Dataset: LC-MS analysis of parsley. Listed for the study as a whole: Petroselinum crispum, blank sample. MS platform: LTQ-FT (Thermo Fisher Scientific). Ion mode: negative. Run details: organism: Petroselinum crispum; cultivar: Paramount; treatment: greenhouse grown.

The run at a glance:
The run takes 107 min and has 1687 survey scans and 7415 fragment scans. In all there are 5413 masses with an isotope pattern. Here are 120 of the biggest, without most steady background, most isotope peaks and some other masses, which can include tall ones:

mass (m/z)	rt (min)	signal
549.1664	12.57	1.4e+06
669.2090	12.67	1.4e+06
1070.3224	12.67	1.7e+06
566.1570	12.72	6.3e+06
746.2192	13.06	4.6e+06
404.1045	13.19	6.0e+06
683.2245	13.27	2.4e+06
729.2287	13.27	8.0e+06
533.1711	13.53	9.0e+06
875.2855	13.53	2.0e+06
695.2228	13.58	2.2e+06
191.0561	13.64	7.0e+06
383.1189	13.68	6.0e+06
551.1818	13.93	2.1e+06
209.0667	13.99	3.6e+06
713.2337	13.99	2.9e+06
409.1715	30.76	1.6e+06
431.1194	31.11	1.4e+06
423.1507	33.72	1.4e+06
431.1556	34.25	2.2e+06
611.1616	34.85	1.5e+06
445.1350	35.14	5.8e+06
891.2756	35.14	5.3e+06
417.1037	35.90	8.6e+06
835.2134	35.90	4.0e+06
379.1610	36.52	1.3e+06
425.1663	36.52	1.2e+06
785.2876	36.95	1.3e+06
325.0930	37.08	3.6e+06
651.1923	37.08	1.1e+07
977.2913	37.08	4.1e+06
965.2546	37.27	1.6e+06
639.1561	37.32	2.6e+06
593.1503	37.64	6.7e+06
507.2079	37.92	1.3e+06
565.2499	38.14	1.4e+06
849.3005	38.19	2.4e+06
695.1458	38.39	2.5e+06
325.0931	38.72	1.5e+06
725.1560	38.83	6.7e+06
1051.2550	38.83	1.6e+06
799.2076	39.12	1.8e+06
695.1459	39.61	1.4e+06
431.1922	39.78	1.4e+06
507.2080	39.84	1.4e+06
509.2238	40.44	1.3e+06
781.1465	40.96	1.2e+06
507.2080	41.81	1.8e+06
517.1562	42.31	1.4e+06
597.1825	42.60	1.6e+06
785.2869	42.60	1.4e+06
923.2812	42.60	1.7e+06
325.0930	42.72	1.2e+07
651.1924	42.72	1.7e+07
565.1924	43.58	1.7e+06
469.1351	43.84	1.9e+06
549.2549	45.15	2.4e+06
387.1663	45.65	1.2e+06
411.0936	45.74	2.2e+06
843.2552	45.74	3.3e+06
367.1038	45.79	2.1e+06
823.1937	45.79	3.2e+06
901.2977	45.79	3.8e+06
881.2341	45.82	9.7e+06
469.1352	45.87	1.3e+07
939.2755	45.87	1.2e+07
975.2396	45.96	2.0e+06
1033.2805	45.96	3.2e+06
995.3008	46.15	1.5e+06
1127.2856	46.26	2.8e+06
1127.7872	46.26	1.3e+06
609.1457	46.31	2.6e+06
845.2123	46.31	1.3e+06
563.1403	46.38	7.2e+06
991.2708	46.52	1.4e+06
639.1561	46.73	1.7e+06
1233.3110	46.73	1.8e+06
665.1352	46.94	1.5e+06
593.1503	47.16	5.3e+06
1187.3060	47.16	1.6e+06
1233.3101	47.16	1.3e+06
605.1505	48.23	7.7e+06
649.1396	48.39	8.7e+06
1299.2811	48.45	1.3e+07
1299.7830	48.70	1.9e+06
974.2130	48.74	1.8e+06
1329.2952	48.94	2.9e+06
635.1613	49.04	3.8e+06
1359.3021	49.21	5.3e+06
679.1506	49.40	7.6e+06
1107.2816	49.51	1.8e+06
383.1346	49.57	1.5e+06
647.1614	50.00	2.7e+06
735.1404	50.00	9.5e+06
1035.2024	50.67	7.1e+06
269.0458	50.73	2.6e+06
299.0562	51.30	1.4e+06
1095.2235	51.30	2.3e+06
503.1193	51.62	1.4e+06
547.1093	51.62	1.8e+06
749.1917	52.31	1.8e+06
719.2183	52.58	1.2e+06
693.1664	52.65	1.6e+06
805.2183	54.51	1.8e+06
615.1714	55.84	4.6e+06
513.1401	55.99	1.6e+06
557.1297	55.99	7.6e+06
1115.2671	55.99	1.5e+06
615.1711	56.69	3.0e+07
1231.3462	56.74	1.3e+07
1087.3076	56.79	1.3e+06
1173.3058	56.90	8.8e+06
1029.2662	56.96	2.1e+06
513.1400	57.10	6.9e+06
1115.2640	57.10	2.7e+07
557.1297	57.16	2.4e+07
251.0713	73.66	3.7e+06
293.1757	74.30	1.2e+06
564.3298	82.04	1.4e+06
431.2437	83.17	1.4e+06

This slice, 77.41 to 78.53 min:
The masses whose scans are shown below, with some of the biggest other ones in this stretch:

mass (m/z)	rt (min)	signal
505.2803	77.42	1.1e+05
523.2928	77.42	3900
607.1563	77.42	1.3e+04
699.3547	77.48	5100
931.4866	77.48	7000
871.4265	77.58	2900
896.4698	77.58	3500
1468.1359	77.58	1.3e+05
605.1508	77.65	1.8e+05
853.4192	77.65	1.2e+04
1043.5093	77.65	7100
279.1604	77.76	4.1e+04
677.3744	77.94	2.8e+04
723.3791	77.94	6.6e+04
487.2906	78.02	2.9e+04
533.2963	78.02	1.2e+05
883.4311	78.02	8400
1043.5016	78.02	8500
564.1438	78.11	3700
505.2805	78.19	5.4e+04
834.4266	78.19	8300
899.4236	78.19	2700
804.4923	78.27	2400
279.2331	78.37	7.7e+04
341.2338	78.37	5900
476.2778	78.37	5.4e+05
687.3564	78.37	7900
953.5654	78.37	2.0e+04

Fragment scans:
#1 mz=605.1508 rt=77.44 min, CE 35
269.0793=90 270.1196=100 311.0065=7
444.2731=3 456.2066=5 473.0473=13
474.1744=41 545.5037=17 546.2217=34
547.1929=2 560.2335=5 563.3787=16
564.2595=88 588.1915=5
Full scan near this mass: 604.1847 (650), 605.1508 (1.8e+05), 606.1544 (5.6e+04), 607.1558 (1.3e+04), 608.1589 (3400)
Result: Best ion formula, uncertain: C28H29O15-. This scan alone may not settle the call. Much of the strong signal is not assigned to this ion.

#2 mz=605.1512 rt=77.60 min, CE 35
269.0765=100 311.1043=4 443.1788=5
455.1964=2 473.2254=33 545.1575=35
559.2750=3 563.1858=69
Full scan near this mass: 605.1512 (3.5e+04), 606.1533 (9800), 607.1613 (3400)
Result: The ion is C28H29O15-. This scan alone may not settle the call. Much of the strong signal is not assigned to this ion.

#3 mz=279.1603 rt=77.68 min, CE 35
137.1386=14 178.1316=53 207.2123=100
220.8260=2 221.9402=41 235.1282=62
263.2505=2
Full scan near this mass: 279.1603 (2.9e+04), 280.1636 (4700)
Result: Best ion formula, uncertain: C16H23O4-. Much of the strong signal is not assigned to this ion.

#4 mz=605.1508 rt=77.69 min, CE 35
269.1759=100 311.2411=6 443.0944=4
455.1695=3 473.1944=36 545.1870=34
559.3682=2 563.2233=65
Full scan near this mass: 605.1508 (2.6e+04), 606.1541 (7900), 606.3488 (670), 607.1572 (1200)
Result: Best ion formula, uncertain: C28H29O15-. This scan alone may not settle the call. Much of the strong signal is not assigned to this ion.

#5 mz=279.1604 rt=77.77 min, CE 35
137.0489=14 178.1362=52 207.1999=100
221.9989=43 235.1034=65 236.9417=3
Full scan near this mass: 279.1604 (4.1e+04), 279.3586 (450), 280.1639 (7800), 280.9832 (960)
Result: Best ion formula, uncertain: C16H23O4-. This scan alone may not settle the call. Much of the strong signal is not assigned to this ion.

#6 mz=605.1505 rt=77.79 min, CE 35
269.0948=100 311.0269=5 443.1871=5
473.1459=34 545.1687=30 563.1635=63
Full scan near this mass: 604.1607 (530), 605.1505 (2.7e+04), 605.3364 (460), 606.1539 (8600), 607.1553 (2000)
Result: Best ion formula, uncertain: C28H29O15-. This scan alone may not settle the call.

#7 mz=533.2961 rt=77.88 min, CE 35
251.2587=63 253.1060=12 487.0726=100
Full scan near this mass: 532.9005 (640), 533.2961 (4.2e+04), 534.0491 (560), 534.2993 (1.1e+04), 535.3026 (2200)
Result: The ion is C26H45O11-. This ion alone may not settle the call. Much of the strong signal is not assigned to this ion.

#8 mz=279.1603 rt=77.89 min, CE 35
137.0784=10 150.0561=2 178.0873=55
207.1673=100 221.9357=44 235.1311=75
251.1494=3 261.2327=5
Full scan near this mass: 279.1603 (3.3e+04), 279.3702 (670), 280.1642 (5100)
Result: Best ion formula, uncertain: C16H23O4-. This scan alone may not settle the call. Much of the strong signal is not assigned to this ion.

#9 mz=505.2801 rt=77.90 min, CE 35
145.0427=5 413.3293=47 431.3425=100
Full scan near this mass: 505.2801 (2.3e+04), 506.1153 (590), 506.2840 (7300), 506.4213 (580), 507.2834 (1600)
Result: Best ion formula, uncertain: C28H41O8-. This scan alone may not settle the call. Much of the strong signal is not assigned to this ion.

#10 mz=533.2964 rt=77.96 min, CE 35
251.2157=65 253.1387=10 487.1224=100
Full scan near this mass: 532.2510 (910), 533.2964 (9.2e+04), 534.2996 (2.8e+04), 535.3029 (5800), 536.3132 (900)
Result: Best ion formula, uncertain: C26H45O11-. This ion alone may not settle the call. Much of the strong signal is not assigned to this ion.

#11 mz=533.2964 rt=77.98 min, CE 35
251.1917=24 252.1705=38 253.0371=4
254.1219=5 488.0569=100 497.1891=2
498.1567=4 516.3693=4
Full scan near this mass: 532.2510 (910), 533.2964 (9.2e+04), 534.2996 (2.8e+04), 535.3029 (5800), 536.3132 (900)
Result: Best ion formula, uncertain: C26H45O11-. This ion alone may not settle the call. Much of the strong signal is not assigned to this ion.

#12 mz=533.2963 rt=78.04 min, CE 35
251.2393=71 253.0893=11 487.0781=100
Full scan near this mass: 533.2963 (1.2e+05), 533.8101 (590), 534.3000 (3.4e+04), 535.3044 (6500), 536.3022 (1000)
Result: Best ion formula, uncertain: C26H45O11-. This ion alone may not settle the call. Much of the strong signal is not assigned to this ion.

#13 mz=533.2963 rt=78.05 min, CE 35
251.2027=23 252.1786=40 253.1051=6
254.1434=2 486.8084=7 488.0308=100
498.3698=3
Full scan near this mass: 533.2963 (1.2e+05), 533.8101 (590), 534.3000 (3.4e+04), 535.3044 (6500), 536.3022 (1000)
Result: Best ion formula, uncertain: C26H45O11-. This ion alone may not settle the call. Much of the strong signal is not assigned to this ion.

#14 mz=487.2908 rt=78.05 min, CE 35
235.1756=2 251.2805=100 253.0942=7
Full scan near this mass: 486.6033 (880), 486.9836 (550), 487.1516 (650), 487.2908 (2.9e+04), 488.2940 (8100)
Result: Best ion formula, uncertain: C25H43O9-. This scan alone may not settle the call. Much of the strong signal is not assigned to this ion.

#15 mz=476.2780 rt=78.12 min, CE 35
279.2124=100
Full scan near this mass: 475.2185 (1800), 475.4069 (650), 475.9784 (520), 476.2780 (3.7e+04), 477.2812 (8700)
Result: A weak lead: LPE 18:2, C23H44NO7P, [M-H]-. This scan alone may not settle the call.
Peaks: 279.2124: C21H27-

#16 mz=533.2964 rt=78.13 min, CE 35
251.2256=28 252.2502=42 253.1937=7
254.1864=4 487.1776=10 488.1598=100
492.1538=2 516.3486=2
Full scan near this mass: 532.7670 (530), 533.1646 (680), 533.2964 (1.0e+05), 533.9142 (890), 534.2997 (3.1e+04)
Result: Best ion formula, uncertain: C26H45O11-. This ion alone may not settle the call. Much of the strong signal is not assigned to this ion.

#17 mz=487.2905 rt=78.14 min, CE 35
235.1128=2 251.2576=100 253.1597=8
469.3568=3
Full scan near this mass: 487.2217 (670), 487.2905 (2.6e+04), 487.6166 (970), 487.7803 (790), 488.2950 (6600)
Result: Best ion formula, uncertain: C25H43O9-. This scan alone may not settle the call. Much of the strong signal is not assigned to this ion.

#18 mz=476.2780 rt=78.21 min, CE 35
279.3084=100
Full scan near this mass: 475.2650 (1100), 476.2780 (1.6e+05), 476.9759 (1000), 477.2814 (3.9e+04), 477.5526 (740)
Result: The ion is C23H43NO7P-. This scan alone may not settle the call.

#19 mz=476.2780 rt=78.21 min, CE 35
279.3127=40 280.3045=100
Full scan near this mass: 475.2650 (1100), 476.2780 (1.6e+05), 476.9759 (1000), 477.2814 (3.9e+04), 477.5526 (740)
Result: The ion is C23H43NO7P-. This scan alone may not settle the call. Much of the strong signal is not assigned to this ion.

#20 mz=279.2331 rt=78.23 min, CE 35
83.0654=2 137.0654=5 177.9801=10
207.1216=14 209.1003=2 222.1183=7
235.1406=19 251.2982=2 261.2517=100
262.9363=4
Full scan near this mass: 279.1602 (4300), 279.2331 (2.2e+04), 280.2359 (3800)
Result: Best ion formula, uncertain: C18H31O2-. Much of the strong signal is not assigned to this ion.

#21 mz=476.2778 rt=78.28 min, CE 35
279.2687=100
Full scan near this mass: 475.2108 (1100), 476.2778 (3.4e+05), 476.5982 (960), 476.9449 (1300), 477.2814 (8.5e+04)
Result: Likely formula C23H44NO7P ([M-H]-, ion C23H43NO7P-). Class: Glycerophospholipids. This scan alone may not settle the call.
Peaks: 279.2687: C19H35O-

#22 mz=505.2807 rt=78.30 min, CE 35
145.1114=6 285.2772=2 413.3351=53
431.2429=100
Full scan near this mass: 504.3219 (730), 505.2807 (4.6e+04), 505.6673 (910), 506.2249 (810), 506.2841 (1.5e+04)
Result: The ion is C28H41O8-.
Peaks: 431.2429: C25H35O6-

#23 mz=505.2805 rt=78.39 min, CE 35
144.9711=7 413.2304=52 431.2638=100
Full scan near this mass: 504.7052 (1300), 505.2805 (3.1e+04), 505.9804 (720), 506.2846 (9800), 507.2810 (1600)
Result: The ion is C28H41O8-.

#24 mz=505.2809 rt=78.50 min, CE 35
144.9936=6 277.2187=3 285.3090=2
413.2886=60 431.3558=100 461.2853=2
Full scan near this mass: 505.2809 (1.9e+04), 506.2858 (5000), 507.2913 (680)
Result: The ion is C28H41O8-. This scan alone may not settle the call. Much of the strong signal is not assigned to this ion.

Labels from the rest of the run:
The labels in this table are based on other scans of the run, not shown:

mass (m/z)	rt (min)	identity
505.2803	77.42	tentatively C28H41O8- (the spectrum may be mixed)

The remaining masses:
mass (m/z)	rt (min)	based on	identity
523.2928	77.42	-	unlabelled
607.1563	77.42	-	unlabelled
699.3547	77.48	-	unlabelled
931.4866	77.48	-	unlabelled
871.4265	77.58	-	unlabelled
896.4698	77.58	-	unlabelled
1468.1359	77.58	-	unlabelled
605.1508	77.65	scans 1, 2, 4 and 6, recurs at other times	tentatively C28H29O15- (the spectrum may be mixed) (perhaps background, or a peak's tail)
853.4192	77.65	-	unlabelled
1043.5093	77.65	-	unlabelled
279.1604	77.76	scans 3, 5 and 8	tentatively C16H23O4- (the spectrum may be mixed)
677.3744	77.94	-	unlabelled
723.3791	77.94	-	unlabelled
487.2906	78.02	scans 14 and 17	tentatively C25H43O9- (the spectrum may be mixed)
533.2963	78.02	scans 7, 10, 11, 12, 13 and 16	probably C26H45O11- (the spectrum may be mixed)
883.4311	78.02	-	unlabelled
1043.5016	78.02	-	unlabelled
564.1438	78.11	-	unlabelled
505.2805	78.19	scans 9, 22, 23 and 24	tentatively C28H41O8- (the spectrum may be mixed)
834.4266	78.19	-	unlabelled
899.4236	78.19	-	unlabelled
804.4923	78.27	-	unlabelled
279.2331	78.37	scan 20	tentatively C18H31O2- (the spectrum may be mixed)
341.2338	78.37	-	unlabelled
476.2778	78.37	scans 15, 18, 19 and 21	tentatively LPE 18:2, C23H44NO7P [M-H]-
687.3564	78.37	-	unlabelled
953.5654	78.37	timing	probably [2M-H]- of the molecule that gives 476.2778 (tentatively LPE 18:2)

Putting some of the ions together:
- At 78.37 min, 2 masses probably come from one molecule, tentatively LPE 18:2 (C23H44NO7P): 476.2778 [M-H]- and 953.5654 [2M-H]-.